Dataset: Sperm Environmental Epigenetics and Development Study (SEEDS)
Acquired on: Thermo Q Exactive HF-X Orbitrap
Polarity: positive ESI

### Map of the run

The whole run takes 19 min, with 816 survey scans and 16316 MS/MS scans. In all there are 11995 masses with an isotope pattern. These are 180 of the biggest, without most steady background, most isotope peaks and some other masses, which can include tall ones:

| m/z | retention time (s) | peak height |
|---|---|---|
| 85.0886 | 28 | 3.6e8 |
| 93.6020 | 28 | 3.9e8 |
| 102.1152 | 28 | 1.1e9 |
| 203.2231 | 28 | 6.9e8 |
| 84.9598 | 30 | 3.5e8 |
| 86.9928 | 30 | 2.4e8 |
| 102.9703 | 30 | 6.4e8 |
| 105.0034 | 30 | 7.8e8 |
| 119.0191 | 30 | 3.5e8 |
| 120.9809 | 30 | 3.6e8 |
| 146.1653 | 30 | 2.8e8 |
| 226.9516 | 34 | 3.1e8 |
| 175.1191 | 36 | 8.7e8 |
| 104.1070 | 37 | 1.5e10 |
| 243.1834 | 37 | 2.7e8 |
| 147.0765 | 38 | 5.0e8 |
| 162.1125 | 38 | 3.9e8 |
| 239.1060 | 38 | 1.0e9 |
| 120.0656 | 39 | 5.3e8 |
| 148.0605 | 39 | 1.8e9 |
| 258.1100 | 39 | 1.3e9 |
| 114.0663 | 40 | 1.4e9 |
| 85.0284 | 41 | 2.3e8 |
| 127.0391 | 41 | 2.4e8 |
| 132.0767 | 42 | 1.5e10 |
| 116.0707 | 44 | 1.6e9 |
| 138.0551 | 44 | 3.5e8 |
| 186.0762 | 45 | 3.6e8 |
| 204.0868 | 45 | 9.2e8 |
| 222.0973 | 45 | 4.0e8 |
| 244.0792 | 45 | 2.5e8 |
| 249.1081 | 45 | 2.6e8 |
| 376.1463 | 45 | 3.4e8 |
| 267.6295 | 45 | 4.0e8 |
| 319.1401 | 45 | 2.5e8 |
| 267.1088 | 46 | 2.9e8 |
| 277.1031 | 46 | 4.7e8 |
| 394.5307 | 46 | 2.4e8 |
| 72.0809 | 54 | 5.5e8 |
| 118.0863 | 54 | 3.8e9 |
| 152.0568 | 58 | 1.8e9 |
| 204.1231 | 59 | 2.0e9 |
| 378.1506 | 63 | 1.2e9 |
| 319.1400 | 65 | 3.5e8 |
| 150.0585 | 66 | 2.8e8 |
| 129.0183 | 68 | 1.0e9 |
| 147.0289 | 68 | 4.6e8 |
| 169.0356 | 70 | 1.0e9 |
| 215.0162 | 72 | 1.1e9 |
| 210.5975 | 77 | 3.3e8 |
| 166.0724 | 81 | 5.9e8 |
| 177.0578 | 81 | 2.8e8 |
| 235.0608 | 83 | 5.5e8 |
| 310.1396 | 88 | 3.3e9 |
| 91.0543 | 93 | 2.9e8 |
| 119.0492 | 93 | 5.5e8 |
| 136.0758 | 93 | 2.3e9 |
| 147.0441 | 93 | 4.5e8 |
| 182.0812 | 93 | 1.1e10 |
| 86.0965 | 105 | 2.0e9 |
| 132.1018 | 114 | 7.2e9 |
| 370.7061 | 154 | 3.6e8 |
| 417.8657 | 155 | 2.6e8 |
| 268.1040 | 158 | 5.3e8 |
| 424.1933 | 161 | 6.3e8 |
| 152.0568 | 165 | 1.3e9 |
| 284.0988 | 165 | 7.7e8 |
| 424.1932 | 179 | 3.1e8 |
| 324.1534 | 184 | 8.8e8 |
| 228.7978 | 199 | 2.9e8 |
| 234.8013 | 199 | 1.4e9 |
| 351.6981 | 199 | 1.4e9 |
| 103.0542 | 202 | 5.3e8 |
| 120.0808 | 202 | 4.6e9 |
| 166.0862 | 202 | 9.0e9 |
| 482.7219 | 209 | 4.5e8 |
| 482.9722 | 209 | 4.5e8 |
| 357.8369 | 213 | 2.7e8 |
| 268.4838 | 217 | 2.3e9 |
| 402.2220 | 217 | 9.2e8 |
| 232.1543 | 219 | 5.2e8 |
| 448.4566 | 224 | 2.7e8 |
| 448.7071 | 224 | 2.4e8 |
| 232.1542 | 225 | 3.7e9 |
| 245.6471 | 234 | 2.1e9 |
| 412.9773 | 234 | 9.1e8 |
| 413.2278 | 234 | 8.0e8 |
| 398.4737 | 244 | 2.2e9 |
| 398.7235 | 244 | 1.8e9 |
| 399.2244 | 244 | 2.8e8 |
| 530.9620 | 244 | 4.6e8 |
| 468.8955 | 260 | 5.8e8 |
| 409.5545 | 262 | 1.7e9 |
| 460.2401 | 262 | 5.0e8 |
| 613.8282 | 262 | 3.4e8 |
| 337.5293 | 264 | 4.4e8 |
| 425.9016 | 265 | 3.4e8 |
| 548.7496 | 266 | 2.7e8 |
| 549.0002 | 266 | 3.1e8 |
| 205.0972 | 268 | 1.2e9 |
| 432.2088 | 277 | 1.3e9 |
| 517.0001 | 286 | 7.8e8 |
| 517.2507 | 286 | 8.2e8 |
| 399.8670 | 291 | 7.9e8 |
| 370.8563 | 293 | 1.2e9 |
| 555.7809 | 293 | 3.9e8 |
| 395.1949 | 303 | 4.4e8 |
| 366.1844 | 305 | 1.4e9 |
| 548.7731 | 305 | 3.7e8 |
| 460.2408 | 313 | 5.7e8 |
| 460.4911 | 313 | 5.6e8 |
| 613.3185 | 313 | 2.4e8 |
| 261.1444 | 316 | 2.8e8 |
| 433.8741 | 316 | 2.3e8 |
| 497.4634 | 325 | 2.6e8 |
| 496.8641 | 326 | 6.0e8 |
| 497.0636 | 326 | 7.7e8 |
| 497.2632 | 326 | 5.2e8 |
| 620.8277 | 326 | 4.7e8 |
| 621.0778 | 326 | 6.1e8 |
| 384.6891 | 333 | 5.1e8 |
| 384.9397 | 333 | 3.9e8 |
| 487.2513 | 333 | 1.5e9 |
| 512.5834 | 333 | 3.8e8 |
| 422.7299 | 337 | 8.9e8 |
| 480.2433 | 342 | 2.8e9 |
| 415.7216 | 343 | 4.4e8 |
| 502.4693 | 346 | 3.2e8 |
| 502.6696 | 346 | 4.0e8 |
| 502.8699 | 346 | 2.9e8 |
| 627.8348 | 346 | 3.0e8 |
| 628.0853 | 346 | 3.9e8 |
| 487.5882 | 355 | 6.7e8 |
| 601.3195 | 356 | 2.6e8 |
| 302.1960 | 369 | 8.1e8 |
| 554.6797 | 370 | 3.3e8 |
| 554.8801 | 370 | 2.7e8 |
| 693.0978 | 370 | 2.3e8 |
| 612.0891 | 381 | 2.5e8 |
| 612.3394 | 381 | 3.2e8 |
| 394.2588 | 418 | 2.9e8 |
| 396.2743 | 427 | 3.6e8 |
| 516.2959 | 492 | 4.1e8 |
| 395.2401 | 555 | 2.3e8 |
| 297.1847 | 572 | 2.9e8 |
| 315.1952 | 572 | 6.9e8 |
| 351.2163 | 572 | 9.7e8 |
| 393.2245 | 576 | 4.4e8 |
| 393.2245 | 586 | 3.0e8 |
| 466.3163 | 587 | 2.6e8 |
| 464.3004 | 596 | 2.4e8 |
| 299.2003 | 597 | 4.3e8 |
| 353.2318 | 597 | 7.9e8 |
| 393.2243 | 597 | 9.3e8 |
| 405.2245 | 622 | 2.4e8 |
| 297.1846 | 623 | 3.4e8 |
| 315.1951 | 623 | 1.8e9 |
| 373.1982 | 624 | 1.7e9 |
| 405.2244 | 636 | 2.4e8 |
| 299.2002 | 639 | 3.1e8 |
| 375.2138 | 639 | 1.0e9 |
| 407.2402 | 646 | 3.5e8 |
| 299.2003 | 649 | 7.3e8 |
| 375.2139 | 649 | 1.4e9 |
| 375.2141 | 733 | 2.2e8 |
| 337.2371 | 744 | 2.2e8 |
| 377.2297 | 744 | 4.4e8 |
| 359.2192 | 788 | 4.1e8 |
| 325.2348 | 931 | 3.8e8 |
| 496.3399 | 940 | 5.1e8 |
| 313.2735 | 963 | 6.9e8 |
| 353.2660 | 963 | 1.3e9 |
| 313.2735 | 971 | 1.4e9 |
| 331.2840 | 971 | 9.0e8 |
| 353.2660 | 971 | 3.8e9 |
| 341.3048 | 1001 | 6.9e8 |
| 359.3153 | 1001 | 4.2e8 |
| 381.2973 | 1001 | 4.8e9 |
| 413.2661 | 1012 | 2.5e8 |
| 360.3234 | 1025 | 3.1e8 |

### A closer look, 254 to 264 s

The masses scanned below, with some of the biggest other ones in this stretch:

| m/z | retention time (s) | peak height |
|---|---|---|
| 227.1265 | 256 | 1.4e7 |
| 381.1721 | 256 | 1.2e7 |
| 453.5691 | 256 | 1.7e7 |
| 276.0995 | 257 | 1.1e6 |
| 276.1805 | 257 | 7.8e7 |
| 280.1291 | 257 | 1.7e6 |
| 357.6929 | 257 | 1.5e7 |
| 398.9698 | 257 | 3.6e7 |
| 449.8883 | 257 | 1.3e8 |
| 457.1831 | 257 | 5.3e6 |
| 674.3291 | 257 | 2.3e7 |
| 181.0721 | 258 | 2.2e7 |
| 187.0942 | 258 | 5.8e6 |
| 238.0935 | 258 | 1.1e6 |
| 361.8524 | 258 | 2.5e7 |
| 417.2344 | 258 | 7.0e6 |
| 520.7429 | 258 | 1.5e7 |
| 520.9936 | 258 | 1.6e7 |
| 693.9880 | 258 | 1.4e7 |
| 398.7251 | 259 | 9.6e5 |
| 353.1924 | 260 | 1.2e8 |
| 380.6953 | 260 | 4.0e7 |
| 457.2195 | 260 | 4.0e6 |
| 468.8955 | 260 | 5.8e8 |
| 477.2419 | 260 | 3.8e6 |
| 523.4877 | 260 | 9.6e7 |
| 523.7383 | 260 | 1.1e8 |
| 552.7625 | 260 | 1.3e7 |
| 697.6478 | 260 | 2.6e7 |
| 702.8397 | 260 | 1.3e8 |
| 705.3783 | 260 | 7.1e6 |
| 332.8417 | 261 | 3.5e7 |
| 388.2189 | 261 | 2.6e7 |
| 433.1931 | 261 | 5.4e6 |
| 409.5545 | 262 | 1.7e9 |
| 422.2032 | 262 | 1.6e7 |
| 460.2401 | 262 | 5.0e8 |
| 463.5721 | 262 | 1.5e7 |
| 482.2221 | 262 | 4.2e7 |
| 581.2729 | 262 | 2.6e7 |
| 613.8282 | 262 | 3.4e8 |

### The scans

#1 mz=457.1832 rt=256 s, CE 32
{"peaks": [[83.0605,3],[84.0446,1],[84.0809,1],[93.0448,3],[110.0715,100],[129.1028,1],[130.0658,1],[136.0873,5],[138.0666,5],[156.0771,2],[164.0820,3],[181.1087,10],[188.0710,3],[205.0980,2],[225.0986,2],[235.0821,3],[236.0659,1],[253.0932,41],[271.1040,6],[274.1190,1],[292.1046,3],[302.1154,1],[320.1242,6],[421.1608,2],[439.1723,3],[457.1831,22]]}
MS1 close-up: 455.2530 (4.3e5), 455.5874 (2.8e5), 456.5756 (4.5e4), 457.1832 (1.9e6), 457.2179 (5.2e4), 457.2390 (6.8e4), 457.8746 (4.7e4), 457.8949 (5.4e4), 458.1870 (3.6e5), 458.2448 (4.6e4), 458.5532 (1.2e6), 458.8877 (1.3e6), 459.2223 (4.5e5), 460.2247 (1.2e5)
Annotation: [M+H]+ of C21H24N6O6; probably NC(Cc1cnc[nH]1)C(=O)NC(CC(=O)O)C(=O)NC(Cc1c[nH]c2ccccc12)C(=O)O or a near isomer. Estimated probability 0.74. Class: Polypeptides.
Peak formulas, by exact mass:
  110.0715: C5H8N3+
  136.0873: C7H10N3+
  138.0666: C6H8N3O+
  181.1087: C8H13N4O+
  253.0932: C10H13N4O4+
  271.1040: C10H15N4O5+
  320.1242: C15H18N3O5+
  457.1831: C21H25N6O6+ (precursor)

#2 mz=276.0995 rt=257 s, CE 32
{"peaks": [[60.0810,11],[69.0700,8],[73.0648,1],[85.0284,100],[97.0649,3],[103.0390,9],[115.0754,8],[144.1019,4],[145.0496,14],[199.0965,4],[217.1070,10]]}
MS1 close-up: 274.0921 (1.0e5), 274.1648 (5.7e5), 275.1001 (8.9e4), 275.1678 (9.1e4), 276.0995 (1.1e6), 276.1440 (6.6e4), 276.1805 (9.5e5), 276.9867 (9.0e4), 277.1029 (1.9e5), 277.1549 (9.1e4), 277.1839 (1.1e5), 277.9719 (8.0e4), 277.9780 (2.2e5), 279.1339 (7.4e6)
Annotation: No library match. Formula: undetermined. Low-mass fragments fit 145.0496 C6H9O4+, 115.0754 C6H11O2+, 103.0390 C4H7O3+, 85.0284 C4H5O2+, 69.0700 C5H9+, 60.0810 C3H10N+. Possible markers: 85.0284 (the acylcarnitine marker).

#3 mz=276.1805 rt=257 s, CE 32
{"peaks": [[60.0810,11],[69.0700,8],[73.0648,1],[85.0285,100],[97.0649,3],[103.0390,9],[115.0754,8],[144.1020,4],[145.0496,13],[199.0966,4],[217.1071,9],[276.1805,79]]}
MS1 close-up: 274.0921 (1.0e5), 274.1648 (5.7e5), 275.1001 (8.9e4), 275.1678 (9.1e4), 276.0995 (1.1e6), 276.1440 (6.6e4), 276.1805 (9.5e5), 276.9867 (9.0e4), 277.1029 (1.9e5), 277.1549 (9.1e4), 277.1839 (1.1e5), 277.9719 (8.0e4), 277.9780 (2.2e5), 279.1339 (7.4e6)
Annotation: Likely the lipid CAR 6:0;O (C13H25NO5, [M+H]+). Estimated probability 0.79. The spectrum may be mixed.
Peak formulas, by exact mass:
  60.0810: C3H10N+
  69.0700: C5H9+
  85.0285: C4H5O2+
  103.0390: C4H7O3+
  115.0754: C6H11O2+
  144.1020: C7H14NO2+
  145.0496: C6H9O4+
  217.1071: C10H17O5+
  276.1805: C13H26NO5+ (precursor)

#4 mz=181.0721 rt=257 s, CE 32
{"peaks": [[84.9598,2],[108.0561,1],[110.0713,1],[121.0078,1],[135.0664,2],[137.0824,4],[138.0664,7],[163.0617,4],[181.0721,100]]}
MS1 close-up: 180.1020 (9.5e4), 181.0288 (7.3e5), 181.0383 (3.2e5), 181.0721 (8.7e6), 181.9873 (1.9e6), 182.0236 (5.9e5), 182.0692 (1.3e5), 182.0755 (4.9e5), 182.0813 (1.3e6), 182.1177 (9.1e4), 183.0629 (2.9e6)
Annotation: Level 2: Theobromine | C7H8N4O2 | [M+H]+ | Cn1cnc2c1c(=O)[nH]c(=O)n2C. Compound class: Organoheterocyclic compounds / Imidazopyrimidines.
Peak formulas, by exact mass:
  108.0561: C5H6N3+
  110.0713: C5H8N3+
  135.0664: C6H7N4+
  137.0824: C6H9N4+
  138.0664: C6H8N3O+
  163.0617: C7H7N4O+
  181.0721: C7H9N4O2+ (precursor)

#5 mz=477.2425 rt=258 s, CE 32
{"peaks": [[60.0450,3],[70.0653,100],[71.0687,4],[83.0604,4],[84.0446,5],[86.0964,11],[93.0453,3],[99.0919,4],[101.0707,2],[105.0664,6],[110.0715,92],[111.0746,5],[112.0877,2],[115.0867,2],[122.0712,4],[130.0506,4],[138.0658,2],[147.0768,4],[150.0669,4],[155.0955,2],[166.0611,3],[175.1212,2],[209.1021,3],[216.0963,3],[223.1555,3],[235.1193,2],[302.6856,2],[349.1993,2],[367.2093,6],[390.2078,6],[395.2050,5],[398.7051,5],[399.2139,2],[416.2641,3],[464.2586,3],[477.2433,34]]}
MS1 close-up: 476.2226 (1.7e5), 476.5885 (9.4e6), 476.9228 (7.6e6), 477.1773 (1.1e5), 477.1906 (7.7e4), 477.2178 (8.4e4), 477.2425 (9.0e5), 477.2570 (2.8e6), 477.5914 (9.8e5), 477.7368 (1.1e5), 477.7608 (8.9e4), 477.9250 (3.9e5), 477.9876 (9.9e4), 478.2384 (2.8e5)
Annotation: Tentative composition C17H33N8O8+. Estimated probability 0.54. The spectrum may be mixed.
Peak formulas, by exact mass:
  70.0653: C4H8N+
  83.0604: C4H7N2+
  84.0446: C4H6NO+
  86.0964: C5H12N+
  105.0664: C3H9N2O2+
  110.0715: C5H8N3+
  367.2093: C16H27N6O4+
  477.2433: C17H33N8O8+ (precursor)
Candidates for C17H32N8O8 [M+H]+, with the chance of each:
  0.13 N=C(N)NCCCC(NC(=O)C(CCC(N)=O)NC(=O)C(N)CO)C(=O)NC(CO)C(=O)O (in silico)
  0.87 not listed

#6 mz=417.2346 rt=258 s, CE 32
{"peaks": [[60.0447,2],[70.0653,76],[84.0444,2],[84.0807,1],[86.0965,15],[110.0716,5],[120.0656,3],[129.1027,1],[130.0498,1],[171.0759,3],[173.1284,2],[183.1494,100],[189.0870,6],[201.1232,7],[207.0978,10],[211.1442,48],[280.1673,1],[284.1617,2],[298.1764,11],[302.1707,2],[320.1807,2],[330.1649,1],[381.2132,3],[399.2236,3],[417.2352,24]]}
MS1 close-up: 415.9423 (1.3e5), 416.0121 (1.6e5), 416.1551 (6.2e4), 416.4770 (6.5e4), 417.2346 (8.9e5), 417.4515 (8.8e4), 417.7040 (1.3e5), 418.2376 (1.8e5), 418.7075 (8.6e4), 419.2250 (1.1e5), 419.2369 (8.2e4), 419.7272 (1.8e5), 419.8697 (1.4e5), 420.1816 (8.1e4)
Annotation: Ion C18H33N4O7+, likely [M+H]+ of C18H32N4O7; structure open. Estimated probability 1.00. Class: Polypeptides.
Peak formulas, by exact mass:
  70.0653: C4H8N+
  86.0965: C5H12N+
  110.0716: C5H8N3+
  183.1494: C10H19N2O+
  189.0870: C7H13N2O4+
  201.1232: C9H17N2O3+
  207.0978: C7H15N2O5+
  211.1442: C11H19N2O2+
  298.1764: C14H24N3O4+
  417.2352: C18H33N4O7+ (precursor)
Candidates for C18H32N4O7 [M+H]+, with the chance of each:
  0.12 CC(C)CC(NC(=O)C1CCCN1)C(=O)NC(CO)C(=O)NC(C(=O)O)C(C)O (in silico)
  0.06 CCC(C)C(NC(=O)C1CCCN1)C(=O)NC(CO)C(=O)NC(C(=O)O)C(C)O (in silico)
  0.82 not listed

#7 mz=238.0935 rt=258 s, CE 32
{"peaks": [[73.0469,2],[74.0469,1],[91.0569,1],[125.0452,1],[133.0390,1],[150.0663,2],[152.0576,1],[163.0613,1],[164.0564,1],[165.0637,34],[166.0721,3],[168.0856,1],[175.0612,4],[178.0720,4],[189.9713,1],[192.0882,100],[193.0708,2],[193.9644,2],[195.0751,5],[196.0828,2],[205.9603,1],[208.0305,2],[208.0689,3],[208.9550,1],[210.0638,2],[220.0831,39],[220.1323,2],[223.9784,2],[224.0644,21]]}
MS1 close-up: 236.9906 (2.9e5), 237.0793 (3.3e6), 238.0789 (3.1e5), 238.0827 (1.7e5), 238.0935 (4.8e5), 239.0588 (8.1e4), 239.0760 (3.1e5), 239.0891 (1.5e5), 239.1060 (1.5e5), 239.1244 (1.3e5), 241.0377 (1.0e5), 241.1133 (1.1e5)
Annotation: Likely Sepiapterin, CC(O)C(=O)C1=Nc2c([nH]c(N)nc2=O)NC1 (C9H11N5O3, [M+H]+). Estimated probability 0.74. Class: Pteridines and derivatives. The spectrum may be mixed.
Peak formulas, by exact mass:
  165.0637: C6H7N5O+•
  192.0882: C8H10N5O+
  220.0831: C9H10N5O2+
Candidates for C9H11N5O3 [M+H]+, with the chance of each:
  0.74 Sepiapterin, CC(O)C(=O)C1=Nc2c([nH]c(N)nc2=O)NC1
  0.26 not listed

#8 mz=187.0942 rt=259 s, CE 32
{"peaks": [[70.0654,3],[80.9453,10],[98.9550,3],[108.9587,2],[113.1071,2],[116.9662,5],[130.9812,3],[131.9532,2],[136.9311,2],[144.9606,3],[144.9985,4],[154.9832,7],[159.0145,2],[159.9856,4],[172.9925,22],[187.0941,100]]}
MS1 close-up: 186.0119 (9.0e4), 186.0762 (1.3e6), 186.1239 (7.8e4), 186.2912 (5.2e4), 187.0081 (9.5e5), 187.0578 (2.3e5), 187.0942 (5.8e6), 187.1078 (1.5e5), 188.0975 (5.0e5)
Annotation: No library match. Formula: undetermined. Low-mass fragments fit 113.1071 C6H13N2+, 70.0654 C4H8N+.

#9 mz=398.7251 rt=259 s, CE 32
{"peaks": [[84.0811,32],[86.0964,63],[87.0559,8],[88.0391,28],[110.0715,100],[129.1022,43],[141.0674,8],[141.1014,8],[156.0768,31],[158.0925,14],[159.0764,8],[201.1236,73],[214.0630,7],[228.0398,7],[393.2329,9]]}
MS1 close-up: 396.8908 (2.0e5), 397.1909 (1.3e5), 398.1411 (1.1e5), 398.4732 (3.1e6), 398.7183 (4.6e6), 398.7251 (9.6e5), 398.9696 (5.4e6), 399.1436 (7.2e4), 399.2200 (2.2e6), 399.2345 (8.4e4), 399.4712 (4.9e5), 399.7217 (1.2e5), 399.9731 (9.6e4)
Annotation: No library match. Formula: undetermined. Low-mass fragments fit 159.0764 C6H11N2O3+, 158.0925 C6H12N3O2+, 156.0768 C6H10N3O2+, 129.1022 C6H13N2O+, 110.0715 C5H8N3+, 88.0391 C3H6NO2+, 87.0559 C3H7N2O+, 86.0964 C5H12N+, 84.0811 C5H10N+. Possible markers: 110.0715 (histidine immonium), 86.0964 (leucine or isoleucine immonium), 84.0811 (lysine or pipecolate immonium). The spectrum may be mixed.

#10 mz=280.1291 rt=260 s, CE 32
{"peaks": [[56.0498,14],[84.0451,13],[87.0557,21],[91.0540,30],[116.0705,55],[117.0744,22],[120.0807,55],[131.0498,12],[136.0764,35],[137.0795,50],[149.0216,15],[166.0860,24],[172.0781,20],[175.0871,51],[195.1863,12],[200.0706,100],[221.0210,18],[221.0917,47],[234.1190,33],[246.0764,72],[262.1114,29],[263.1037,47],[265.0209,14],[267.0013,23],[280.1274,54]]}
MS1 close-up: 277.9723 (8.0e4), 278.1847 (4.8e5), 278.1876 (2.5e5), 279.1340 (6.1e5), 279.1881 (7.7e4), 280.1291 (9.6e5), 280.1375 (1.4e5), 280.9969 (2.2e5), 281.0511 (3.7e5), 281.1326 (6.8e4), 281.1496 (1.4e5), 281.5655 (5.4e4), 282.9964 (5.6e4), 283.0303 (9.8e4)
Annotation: Level 3: C13H17N3O4 | [M+H]+ | asparaginyl-phenylalanine or isomer | C(C(N)=O)C(N)C(=O)NC(Cc1ccccc1)C(=O)O. (Carboxylic acids and derivatives).
Peak formulas, by exact mass:
  87.0557: C3H7N2O+
  91.0540: C7H7+
  120.0807: C8H10N+
  131.0498: C9H7O+
  166.0860: C9H12NO2+
  175.0871: C10H11N2O+
  200.0706: C12H10NO2+
  221.0917: C11H13N2O3+
  263.1037: C13H15N2O4+
  280.1274: C13H18N3O4+ (precursor)

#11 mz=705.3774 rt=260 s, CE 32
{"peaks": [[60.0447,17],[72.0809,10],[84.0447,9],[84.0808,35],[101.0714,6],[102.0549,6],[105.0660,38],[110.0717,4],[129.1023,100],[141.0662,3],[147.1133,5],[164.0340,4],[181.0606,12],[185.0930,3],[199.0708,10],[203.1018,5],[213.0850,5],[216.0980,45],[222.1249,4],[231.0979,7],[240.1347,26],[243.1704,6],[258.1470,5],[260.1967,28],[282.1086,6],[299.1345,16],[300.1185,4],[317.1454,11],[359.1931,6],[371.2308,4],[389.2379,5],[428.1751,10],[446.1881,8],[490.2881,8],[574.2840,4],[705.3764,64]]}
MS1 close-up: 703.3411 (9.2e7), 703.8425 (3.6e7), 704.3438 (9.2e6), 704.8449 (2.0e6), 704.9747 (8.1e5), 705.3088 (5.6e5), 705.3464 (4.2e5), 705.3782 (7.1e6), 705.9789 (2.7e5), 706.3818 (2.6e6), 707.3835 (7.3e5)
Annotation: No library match. Formula: undetermined. Low-mass fragments fit 129.1023 C6H13N2O+, 105.0660 C3H9N2O2+, 102.0549 C4H8NO2+, 101.0714 C4H9N2O+, 84.0808 C5H10N+, 84.0447 C4H6NO+, 72.0809 C4H10N+, 60.0447 C2H6NO+. Possible markers: 84.0808 (lysine or pipecolate immonium).

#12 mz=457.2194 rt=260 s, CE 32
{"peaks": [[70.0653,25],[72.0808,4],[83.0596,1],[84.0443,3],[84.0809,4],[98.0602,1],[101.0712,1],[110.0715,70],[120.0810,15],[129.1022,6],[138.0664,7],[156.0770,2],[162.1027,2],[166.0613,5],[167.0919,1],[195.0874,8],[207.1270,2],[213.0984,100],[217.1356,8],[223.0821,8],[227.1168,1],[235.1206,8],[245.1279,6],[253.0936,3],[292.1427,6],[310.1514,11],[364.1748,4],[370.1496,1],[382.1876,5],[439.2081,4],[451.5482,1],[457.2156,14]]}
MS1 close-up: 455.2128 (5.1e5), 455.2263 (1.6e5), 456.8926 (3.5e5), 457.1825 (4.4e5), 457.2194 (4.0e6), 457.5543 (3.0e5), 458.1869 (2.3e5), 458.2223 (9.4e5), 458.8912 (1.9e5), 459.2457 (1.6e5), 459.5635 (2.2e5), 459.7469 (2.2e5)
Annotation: Ion C22H29N6O5+, likely [M+H]+ of C22H28N6O5; structure open. Estimated probability 1.00. Class: Polypeptides.
Peak formulas, by exact mass:
  70.0653: C4H8N+
  110.0715: C5H8N3+
  120.0810: C8H10N+
  129.1022: C6H13N2O+
  138.0664: C6H8N3O+
  166.0613: C7H8N3O2+
  195.0874: C8H11N4O2+
  213.0984: C8H13N4O3+
  223.0821: C9H11N4O3+
  245.1279: C14H17N2O2+
  310.1514: C13H20N5O4+
  382.1876: C20H24N5O3+
  457.2156: C22H29N6O5+ (precursor)
Candidates for C22H28N6O5 [M+H]+, with the chance of each:
  0.22 NC(Cc1ccccc1)C(=O)N1CCCC1C(=O)NC(Cc1cnc[nH]1)C(=O)NCC(=O)O (in silico)
  0.78 not listed

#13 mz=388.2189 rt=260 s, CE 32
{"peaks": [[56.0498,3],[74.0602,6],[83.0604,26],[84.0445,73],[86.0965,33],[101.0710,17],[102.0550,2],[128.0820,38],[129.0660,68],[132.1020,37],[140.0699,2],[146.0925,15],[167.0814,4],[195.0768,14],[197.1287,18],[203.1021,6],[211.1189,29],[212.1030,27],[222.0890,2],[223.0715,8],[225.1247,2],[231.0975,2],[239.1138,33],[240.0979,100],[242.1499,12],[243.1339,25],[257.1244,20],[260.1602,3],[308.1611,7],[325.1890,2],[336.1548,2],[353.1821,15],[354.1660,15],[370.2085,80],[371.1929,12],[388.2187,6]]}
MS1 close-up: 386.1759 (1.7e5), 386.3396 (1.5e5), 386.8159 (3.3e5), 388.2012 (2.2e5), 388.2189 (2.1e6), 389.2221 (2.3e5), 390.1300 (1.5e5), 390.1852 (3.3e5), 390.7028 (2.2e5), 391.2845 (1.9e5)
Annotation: Ion C16H30N5O6+, likely [M+H]+ of C16H29N5O6; structure open. Estimated probability 1.00.
Peak formulas, by exact mass:
  74.0602: C3H8NO+
  83.0604: C4H7N2+
  84.0445: C4H6NO+
  86.0965: C5H12N+
  101.0710: C4H9N2O+
  128.0820: C5H10N3O+
  129.0660: C5H9N2O2+
  132.1020: C6H14NO2+
  146.0925: C5H12N3O2+
  195.0768: C9H11N2O3+
  197.1287: C10H17N2O2+
  203.1021: C8H15N2O4+
  211.1189: C9H15N4O2+
  212.1030: C9H14N3O3+
  239.1138: C10H15N4O3+
  240.0979: C10H14N3O4+
  242.1499: C11H20N3O3+
  243.1339: C11H19N2O4+
  257.1244: C10H17N4O4+
  308.1611: C15H22N3O4+
  353.1821: C16H25N4O5+
  370.2085: C16H28N5O5+
  371.1929: C16H27N4O6+
  388.2187: C16H30N5O6+ (precursor)
Candidates for C16H29N5O6 [M+H]+, with the chance of each:
  0.28 Gln-Gln-Leu, CC(C)CC(NC(=O)C(CCC(N)=O)NC(=O)C(N)CCC(N)=O)C(=O)O
  0.15 Gln-Gln-Ile, CCC(C)C(NC(=O)C(CCC(N)=O)NC(=O)C(N)CCC(N)=O)C(=O)O
  0.57 not listed

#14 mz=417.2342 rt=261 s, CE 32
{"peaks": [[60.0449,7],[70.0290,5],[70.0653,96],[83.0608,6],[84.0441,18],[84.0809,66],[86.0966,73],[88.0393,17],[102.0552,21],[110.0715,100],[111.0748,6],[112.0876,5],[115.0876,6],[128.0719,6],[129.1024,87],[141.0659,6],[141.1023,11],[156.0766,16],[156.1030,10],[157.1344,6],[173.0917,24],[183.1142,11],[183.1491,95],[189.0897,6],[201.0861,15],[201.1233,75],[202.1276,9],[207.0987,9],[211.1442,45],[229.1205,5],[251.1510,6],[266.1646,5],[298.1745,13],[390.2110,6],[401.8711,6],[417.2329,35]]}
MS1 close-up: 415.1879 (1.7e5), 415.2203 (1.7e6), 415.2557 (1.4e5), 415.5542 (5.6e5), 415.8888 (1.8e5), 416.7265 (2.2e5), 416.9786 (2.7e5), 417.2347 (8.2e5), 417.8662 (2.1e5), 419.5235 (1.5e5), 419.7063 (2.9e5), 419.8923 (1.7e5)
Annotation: Ion C18H33N4O7+, likely [M+H]+ of C18H32N4O7; structure open. Estimated probability 0.91. Class: Polypeptides.
Peak formulas, by exact mass:
  60.0449: C2H6NO+
  70.0290: C3H4NO+
  70.0653: C4H8N+
  83.0608: C4H7N2+
  84.0441: C4H6NO+
  84.0809: C5H10N+
  86.0966: C5H12N+
  88.0393: C3H6NO2+
  102.0552: C4H8NO2+
  110.0715: C5H8N3+
  112.0876: C5H10N3+
  115.0876: C5H11N2O+
  129.1024: C6H13N2O+
  141.0659: C6H9N2O2+
  141.1023: C7H13N2O+
  156.0766: C6H10N3O2+
  157.1344: C8H17N2O+
  173.0917: C7H13N2O3+
  183.1491: C10H19N2O+
  201.1233: C9H17N2O3+
  207.0987: C7H15N2O5+
  211.1442: C11H19N2O2+
  251.1510: C12H19N4O2+
  266.1646: C17H20N3+
  417.2329: C18H33N4O7+ (precursor)
Candidates for C18H32N4O7 [M+H]+, with the chance of each:
  0.12 CC(C)CC(NC(=O)C1CCCN1)C(=O)NC(CO)C(=O)NC(C(=O)O)C(C)O (in silico)
  0.06 CCC(C)C(NC(=O)C1CCCN1)C(=O)NC(CO)C(=O)NC(C(=O)O)C(C)O (in silico)
  0.82 not listed

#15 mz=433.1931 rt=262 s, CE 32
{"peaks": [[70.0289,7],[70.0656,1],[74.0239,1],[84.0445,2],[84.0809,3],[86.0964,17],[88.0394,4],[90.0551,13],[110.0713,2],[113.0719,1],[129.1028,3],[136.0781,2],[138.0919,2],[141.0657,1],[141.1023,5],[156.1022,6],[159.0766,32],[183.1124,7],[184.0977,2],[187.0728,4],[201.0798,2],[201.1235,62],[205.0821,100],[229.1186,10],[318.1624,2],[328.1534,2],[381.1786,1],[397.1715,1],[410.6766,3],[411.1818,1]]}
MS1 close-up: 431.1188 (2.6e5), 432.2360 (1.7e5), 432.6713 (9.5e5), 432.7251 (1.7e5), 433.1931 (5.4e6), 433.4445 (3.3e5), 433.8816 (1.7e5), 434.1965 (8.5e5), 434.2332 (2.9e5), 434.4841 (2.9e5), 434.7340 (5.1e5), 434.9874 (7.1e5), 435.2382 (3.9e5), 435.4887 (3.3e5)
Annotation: Ion C17H29N4O9+, likely [M+H]+ of C17H28N4O9; structure open. Estimated probability 1.00. Class: Polypeptides.
Peak formulas, by exact mass:
  70.0289: C3H4NO+
  86.0964: C5H12N+
  90.0551: C3H8NO2+
  141.1023: C7H13N2O+
  156.1022: C8H14NO2+
  159.0766: C6H11N2O3+
  183.1124: C9H15N2O2+
  201.1235: C9H17N2O3+
  205.0821: C7H13N2O5+
  229.1186: C10H17N2O4+

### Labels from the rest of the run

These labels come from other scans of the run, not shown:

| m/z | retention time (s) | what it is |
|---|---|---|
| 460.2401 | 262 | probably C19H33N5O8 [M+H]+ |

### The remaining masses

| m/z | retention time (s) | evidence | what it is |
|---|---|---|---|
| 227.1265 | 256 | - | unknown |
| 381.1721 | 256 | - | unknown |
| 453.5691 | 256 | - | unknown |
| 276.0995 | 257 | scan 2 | unknown |
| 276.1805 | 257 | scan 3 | likely CAR 6:0;O, C13H25NO5 [M+H]+ (the spectrum may be mixed) |
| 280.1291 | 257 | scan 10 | tentatively asparaginyl-phenylalanine or an isomer, C13H17N3O4 [M+H]+ |
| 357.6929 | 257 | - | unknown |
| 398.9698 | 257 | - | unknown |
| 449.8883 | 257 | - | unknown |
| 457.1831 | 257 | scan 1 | likely NC(Cc1cnc[nH]1)C(=O)NC(CC(=O)O)C(=O)NC(Cc1c[nH]c2ccccc12)C(=O)O or an isomer, C21H24N6O6 [M+H]+ |
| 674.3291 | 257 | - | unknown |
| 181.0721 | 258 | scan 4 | putatively Theobromine, C7H8N4O2 [M+H]+ |
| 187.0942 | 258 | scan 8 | unknown |
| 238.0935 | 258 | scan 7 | likely Sepiapterin, C9H11N5O3 [M+H]+ (the spectrum may be mixed) |
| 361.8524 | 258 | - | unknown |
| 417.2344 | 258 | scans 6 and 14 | probably C18H32N4O7 [M+H]+ |
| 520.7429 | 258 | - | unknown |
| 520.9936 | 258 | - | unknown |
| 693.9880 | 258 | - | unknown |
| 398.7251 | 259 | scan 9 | unknown |
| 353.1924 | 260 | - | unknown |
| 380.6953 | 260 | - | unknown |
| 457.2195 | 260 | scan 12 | probably C22H28N6O5 [M+H]+ |
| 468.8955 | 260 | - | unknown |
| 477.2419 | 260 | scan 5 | tentatively C17H33N8O8+ (the spectrum may be mixed) |
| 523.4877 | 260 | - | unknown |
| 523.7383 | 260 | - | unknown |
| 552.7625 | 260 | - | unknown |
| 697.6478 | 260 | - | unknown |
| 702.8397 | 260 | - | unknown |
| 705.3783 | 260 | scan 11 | unknown |
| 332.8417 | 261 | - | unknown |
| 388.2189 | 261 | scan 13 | probably C16H29N5O6 [M+H]+ |
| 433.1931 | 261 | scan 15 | probably C17H28N4O9 [M+H]+ |
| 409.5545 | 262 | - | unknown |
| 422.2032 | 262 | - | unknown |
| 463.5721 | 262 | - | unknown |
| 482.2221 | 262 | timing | probably [M+Na]+ of the molecule that gives 460.2401 (C19H33N5O8) |
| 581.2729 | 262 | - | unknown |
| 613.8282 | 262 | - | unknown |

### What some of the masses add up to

- At 262 s, 2 masses probably come from one molecule, C19H33N5O8: 460.2401 [M+H]+ and 482.2221 [M+Na]+.